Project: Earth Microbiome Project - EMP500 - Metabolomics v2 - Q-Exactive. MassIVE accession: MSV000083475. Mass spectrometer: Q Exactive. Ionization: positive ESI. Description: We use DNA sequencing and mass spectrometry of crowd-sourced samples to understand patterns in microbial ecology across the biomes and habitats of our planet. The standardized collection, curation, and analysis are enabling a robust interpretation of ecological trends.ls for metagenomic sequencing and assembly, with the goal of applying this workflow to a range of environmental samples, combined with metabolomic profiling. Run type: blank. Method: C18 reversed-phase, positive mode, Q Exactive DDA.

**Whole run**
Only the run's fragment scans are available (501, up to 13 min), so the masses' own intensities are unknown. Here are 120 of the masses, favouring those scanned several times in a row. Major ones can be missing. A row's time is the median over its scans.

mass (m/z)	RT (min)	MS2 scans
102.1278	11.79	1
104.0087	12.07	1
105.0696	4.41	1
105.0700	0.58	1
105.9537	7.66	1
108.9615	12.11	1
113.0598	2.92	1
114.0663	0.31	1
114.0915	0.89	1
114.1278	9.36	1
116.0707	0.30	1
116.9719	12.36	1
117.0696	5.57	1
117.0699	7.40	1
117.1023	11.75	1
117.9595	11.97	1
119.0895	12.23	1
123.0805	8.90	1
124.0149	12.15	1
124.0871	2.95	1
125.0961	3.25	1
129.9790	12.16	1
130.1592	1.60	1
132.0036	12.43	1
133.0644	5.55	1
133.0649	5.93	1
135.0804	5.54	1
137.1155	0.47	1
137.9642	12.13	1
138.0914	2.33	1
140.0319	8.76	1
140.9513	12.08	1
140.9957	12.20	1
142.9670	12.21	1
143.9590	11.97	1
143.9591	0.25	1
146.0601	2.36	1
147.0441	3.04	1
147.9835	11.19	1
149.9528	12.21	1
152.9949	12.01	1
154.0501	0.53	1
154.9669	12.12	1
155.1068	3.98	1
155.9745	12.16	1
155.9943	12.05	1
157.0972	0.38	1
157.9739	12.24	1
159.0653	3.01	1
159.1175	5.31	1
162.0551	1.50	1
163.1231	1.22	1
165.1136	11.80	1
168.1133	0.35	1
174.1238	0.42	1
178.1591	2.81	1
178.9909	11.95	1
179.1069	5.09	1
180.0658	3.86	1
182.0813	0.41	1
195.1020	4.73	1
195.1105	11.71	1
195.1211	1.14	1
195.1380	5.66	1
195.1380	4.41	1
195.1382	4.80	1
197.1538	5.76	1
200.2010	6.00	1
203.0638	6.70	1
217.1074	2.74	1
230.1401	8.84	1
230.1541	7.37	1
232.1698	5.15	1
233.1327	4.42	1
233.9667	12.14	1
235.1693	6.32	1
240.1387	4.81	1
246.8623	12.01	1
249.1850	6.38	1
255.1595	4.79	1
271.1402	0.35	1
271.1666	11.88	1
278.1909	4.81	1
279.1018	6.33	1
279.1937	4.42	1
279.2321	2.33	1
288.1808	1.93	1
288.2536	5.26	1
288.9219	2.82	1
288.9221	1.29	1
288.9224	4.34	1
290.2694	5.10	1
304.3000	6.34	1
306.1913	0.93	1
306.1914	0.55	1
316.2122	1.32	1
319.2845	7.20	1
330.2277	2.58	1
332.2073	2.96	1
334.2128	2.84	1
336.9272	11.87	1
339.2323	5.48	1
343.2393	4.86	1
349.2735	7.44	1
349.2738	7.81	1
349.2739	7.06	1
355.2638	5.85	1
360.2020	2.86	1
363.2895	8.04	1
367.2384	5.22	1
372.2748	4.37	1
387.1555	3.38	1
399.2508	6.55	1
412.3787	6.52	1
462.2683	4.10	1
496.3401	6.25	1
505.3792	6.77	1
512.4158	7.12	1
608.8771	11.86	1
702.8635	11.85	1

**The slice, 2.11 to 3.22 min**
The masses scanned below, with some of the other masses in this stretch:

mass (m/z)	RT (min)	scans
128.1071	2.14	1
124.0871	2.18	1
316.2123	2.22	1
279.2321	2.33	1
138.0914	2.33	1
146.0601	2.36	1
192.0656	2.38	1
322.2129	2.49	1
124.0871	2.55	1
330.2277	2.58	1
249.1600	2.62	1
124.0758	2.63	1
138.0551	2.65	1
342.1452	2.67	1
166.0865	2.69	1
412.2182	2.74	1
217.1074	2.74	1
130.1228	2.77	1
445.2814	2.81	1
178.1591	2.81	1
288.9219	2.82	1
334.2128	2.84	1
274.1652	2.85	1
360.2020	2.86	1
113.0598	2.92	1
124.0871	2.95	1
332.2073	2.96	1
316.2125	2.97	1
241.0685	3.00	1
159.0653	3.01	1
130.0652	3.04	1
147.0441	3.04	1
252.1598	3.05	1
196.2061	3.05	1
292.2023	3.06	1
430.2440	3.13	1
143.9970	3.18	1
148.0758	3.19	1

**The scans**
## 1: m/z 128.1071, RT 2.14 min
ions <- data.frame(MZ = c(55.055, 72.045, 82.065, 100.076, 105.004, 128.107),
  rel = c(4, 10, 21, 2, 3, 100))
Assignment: C7H14NO+; most likely C7H13NO as [M+H]+. No structure assigned. Confidence 0.91.
Fragment ions: 55.055 C4H7+ (loss of C3H7NO); 72.045 C3H6NO+ (loss of C4H8); 82.065 C5H8N+ (loss of C2H6O); 100.076 C5H10NO+ (loss of C2H4); 128.107 precursor

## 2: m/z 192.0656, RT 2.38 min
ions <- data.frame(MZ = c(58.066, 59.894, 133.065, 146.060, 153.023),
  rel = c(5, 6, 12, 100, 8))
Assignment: C10H10NO3+; most likely C10H9NO3 as [M+H]+. No structure assigned. Confidence 0.95.
Structure candidates for C10H9NO3 [M+H]+, most likely first: 5-hydroxyindole-3-acetic acid, O=C(O)Cc1c[nH]c2ccc(O)cc12 30%; not listed 70%
Fragment ions: 133.065 C9H9O+ (loss of CHNO2); 146.060 C9H8NO+ (loss of CH2O2)

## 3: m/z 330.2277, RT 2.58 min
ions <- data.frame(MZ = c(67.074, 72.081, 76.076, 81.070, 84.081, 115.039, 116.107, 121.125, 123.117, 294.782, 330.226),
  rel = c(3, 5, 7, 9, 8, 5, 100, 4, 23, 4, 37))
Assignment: C17H32NO5+; most likely C17H31NO5 as [M+H]+. No structure assigned. Confidence 0.96. Class: Fatty Acyls.
Structure candidates for C17H31NO5 [M+H]+, most likely first: COCCN1C(C)(C)CC(OC(=O)CCCC(=O)O)CC1(C)C (in silico) 9%; COCCN1C(C)(C)CC(OC(=O)CCC(=O)OC)CC1(C)C (in silico) 6%; not listed 85%
Fragment ions: 72.081 C4H10N+; 76.076 C3H10NO+; 81.070 C6H9+; 84.081 C5H10N+; 115.039 C5H7O3+; 116.107 C6H14NO+; 123.117 C9H15+; 330.226 precursor

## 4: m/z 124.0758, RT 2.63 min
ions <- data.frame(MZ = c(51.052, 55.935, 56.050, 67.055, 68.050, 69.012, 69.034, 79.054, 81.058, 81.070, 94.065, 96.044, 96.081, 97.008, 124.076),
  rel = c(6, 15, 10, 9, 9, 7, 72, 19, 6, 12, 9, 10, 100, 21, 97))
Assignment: The ion is C7H10NO+. Confidence 1.00.
Fragment ions: 56.050 C3H6N+ (loss of C4H4O); 67.055 C5H7+ (loss of C2H3NO); 68.050 C4H6N+ (loss of C3H4O); 69.034 C4H5O+ (loss of C3H5N); 79.054 C6H7+ (loss of CH3NO); 81.070 C6H9+ (loss of HNCO); 94.065 C6H8N+ (loss of CH2O); 96.044 C5H6NO+ (loss of C2H4); 96.081 C6H10N+ (loss of CO); 124.076 precursor

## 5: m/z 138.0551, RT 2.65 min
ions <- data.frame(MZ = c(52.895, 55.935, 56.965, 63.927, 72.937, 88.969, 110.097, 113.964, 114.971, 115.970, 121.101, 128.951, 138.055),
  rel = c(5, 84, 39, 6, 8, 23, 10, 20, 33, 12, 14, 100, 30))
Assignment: Best ion formula, uncertain: C7H8NO2+. Possibly formed in the source. Some main peaks are unassigned, so the spectrum may be mixed.

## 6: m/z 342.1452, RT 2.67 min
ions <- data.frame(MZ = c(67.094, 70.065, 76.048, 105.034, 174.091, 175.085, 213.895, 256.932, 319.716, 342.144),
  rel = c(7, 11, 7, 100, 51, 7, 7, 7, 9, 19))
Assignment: C18H20N3O4+; most likely C18H19N3O4 as [M+H]+. No structure assigned. Confidence 0.95. Class: Carboxylic acids and derivatives.
Structure candidates for C18H19N3O4 [M+H]+, most likely first: O=C(NCCCC(NC(=O)c1cccnc1)C(=O)O)c1ccccc1 (in silico) 14%; O=C(NCCCC(NC(=O)c1ccccc1)C(=O)O)c1cccnc1 (in silico) 11%; not listed 75%
Fragment ions: 70.065 C4H8N+; 105.034 C7H5O+; 174.091 C11H12NO+; 342.144 precursor

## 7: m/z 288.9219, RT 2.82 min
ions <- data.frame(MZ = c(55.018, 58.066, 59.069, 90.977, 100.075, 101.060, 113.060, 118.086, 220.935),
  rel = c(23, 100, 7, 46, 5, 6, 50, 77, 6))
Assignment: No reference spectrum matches. Formula: undetermined. By mass alone: 58.066 C3H8N+, 55.018 C3H3O+.

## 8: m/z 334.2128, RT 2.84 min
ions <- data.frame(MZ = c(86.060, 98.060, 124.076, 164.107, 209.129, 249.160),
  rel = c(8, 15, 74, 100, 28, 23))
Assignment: C18H28N3O3+; most likely C18H27N3O3 as [M+H]+. No structure assigned. Confidence 0.92.
Structure candidates for C18H27N3O3 [M+H]+, most likely first: O=C1CCCN1C=CCC(CCN1CCCC1=O)N1CCCC1=O (in silico) 7%; O=C1CCCN1C1CC(N2CCCC2=O)CC(N2CCCC2=O)C1 (in silico) 3%; not listed 90%
Fragment ions: 86.060 C4H8NO+; 98.060 C5H8NO+; 124.076 C7H10NO+; 164.107 C10H14NO+; 209.129 C11H17N2O2+; 249.160 C14H21N2O2+ (loss of C4H7NO)

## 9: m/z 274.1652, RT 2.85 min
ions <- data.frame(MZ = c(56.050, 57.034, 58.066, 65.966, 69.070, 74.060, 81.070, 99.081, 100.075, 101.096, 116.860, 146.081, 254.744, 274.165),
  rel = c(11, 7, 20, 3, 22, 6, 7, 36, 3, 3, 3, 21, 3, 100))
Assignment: Best ion formula, uncertain: C13H24NO5+. Confidence 0.58.
Fragment ions: 56.050 C3H6N+; 57.034 C3H5O+; 58.066 C3H8N+; 69.070 C5H9+; 74.060 C3H8NO+; 81.070 C6H9+; 99.081 C6H11O+; 100.075 C5H10NO+; 101.096 C6H13O+; 146.081 C6H12NO3+; 274.165 precursor

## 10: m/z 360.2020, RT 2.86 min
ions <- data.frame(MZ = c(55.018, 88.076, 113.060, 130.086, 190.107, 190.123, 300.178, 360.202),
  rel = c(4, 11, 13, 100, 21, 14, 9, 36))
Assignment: Best ion formula, uncertain: C17H30NO7+. A better scan would help confirm this. Confidence 0.85.
Fragment ions: 55.018 C3H3O+; 88.076 C4H10NO+; 113.060 C6H9O2+; 130.086 C6H12NO2+; 190.107 C8H16NO4+; 190.123 C12H16NO+; 360.202 precursor

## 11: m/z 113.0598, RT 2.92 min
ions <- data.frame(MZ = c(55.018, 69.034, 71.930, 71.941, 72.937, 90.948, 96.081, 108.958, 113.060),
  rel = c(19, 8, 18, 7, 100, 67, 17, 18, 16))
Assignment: The ion is C6H9O2+. A better scan would help confirm this. Some main peaks are unassigned, so the spectrum may be mixed.

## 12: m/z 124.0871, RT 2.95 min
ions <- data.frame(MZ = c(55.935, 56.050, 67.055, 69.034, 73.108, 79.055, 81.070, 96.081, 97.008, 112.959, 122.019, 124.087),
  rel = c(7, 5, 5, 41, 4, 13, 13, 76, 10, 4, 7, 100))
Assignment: Best ion formula, uncertain: C6H10N3+.

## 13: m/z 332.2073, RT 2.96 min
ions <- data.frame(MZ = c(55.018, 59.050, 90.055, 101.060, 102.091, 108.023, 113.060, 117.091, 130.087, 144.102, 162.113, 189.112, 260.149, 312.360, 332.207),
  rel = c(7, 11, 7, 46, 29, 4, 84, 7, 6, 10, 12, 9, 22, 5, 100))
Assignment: A weak lead: CAR 9:1;O2, C16H29NO6, [M+H]+. A better scan would help confirm this. Confidence 0.65.
Fragment ions: 55.018 C3H3O+; 59.050 C3H7O+; 90.055 C3H8NO2+; 101.060 C5H9O2+; 102.091 C5H12NO+; 113.060 C6H9O2+; 117.091 C6H13O2+; 130.087 C6H12NO2+; 144.102 C7H14NO2+; 162.113 C7H16NO3+; 189.112 C9H17O4+; 260.149 C12H22NO5+ (loss of C4H8O); 332.207 precursor

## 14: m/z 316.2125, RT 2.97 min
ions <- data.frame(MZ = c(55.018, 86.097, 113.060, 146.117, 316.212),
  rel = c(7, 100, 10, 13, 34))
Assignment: C16H30NO5+; most likely C16H29NO5 as [M+H]+. No structure assigned. A better scan would help confirm this. Confidence 0.72.
Structure candidates for C16H29NO5 [M+H]+, most likely first: CC(C)CC(NC(=O)CCCCCCCCC(=O)O)C(=O)O (in silico) 7%; CCC(C)C(NC(=O)CCCCCCCCC(=O)O)C(=O)O (in silico) 4%; not listed 89%
Fragment ions: 55.018 C3H3O+; 86.097 C5H12N+; 113.060 C6H9O2+; 146.117 C7H16NO2+; 316.212 precursor

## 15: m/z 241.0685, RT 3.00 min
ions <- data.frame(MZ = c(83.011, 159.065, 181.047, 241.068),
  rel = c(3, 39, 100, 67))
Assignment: C9H14O6, seen as [M+Na]+; assigned to triacetin, CC(=O)OCC(COC(C)=O)OC(C)=O. Confidence 0.91. Class: Glycerolipids.
Structure candidates for C9H14O6 [M+Na]+, most likely first: triacetin, CC(=O)OCC(COC(C)=O)OC(C)=O 91%; not listed 9%
Fragment ions: 159.065 C7H11O4+ (loss of C2H3NaO2); 181.047 C7H10NaO4+ (loss of C2H4O2); 241.068 precursor

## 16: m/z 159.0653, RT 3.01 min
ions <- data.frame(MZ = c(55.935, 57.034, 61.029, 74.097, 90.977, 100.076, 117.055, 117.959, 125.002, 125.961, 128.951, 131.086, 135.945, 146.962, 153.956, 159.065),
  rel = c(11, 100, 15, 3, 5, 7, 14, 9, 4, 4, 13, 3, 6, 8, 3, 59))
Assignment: Best ion formula, uncertain: C7H11O4+. Possibly formed in the source. Confidence 0.82.
Fragment ions: 57.034 C3H5O+; 61.029 C2H5O2+ (loss of C5H6O2); 117.055 C5H9O3+ (loss of C2H2O); 159.065 precursor

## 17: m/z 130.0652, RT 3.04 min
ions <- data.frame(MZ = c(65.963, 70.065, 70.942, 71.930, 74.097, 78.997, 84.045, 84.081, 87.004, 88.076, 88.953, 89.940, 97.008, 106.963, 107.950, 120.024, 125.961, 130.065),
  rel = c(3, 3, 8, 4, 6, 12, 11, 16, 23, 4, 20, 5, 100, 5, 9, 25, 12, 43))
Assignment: Best ion formula, uncertain: C9H8N+. Some main peaks are unassigned, so the spectrum may be mixed.

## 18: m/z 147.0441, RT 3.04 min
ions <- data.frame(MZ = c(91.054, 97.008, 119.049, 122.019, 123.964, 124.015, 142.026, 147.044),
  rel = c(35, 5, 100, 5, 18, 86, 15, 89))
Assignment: The ion is C9H7O2+. Confidence 1.00.
Fragment ions: 91.054 C7H7+ (loss of C2O2); 119.049 C8H7O+ (loss of CO); 147.044 precursor

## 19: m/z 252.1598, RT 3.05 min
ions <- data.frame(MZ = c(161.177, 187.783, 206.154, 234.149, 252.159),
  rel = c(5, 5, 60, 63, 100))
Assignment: The ion is C14H22NO3+. Confidence 0.99.
Structure candidates for C14H21NO3 [M+H]+, most likely first: CCCCN1CCC2C=CCC(C(=O)O)C2C1=O 8%; 8-(5-hydroxy-6-methyl-2-pyridinyl)octanoic acid, Cc1nc(CCCCCCCC(=O)O)ccc1O 4%; O=C(O)C1C2CCC(CC2)C1C(=O)N1CCCC1 3%; not listed 85%
Fragment ions: 206.154 C13H20NO+ (loss of CH2O2); 234.149 C14H20NO2+ (loss of H2O); 252.159 precursor

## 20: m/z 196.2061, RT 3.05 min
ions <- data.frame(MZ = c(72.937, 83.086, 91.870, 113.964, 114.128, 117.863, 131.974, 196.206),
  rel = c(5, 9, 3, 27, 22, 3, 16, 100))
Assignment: The ion is C13H26N+.

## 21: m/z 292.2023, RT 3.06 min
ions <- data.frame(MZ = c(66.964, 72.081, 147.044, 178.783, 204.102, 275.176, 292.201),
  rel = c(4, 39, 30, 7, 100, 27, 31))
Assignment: C16H26N3O2+; most likely C16H25N3O2 as [M+H]+. No structure assigned. Confidence 0.96.
Structure candidates for C16H25N3O2 [M+H]+, most likely first: NCCCCNCCCNC(=O)C=Cc1ccc(O)cc1 (in silico) 19%; p-Coumaroyl spermidine, NCCCNCCCCNC(=O)C=Cc1ccc(O)cc1 13%; not listed 68%
Fragment ions: 72.081 C4H10N+; 147.044 C9H7O2+; 204.102 C12H14NO2+ (loss of C4H12N2); 275.176 C16H23N2O2+ (loss of NH3); 292.201 precursor

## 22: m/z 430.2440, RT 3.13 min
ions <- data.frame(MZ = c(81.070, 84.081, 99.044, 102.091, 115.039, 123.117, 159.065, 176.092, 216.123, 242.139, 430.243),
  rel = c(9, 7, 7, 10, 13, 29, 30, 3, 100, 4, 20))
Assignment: The ion is C21H36NO8+. Confidence 0.99. Class: Carboxylic acids and derivatives.
Fragment ions: 81.070 C6H9+; 84.081 C5H10N+; 99.044 C5H7O2+; 102.091 C5H12NO+; 115.039 C5H7O3+; 123.117 C9H15+; 159.065 C7H11O4+; 216.123 C10H18NO4+; 430.243 precursor

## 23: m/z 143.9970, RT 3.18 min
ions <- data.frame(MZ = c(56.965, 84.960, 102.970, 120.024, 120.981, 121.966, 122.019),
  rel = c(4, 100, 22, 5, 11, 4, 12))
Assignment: Reads as inorganic or metal-containing ion. Confidence 0.80.

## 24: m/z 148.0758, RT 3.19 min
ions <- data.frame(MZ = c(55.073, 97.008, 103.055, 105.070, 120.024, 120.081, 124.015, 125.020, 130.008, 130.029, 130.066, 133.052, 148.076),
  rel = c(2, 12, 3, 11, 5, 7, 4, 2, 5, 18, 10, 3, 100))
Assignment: C9H10NO+; most likely C9H9NO as [M+H]+. No structure assigned.

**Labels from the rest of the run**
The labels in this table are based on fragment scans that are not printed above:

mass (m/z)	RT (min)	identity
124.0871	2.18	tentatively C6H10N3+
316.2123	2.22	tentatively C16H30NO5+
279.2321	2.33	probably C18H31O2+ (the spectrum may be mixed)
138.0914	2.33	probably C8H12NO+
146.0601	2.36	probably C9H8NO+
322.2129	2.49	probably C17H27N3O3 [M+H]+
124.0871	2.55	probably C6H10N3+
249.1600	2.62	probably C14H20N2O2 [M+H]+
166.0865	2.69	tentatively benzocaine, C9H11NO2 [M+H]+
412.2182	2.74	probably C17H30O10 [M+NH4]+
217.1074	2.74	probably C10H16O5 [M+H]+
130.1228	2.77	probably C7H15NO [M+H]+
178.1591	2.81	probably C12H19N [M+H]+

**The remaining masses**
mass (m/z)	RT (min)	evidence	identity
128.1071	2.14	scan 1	probably C7H13NO [M+H]+
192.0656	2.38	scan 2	probably C10H9NO3 [M+H]+
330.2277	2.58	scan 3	probably C17H31NO5 [M+H]+
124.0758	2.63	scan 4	C7H10NO+
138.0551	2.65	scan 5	tentatively C7H8NO2+ (the spectrum may be mixed)
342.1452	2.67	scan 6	probably C18H19N3O4 [M+H]+
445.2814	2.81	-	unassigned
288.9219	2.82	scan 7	unassigned
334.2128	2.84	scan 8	probably C18H27N3O3 [M+H]+
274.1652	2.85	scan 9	tentatively C13H24NO5+
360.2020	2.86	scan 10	tentatively C17H30NO7+
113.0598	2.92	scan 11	probably C6H9O2+ (the spectrum may be mixed)
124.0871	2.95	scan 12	tentatively C6H10N3+
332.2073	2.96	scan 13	tentatively CAR 9:1;O2, C16H29NO6 [M+H]+
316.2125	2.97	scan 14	probably C16H29NO5 [M+H]+
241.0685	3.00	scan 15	triacetin, C9H14O6 [M+Na]+
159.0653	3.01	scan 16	tentatively C7H11O4+
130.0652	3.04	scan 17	tentatively C9H8N+ (the spectrum may be mixed)
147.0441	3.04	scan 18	C9H7O2+
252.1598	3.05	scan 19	C14H22NO3+
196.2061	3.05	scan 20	probably C13H26N+
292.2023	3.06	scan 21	probably C16H25N3O2 [M+H]+
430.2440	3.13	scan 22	C21H36NO8+
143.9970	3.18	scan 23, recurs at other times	probably an inorganic or metal-containing ion (perhaps background, or a peak's tail)
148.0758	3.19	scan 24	probably C9H9NO [M+H]+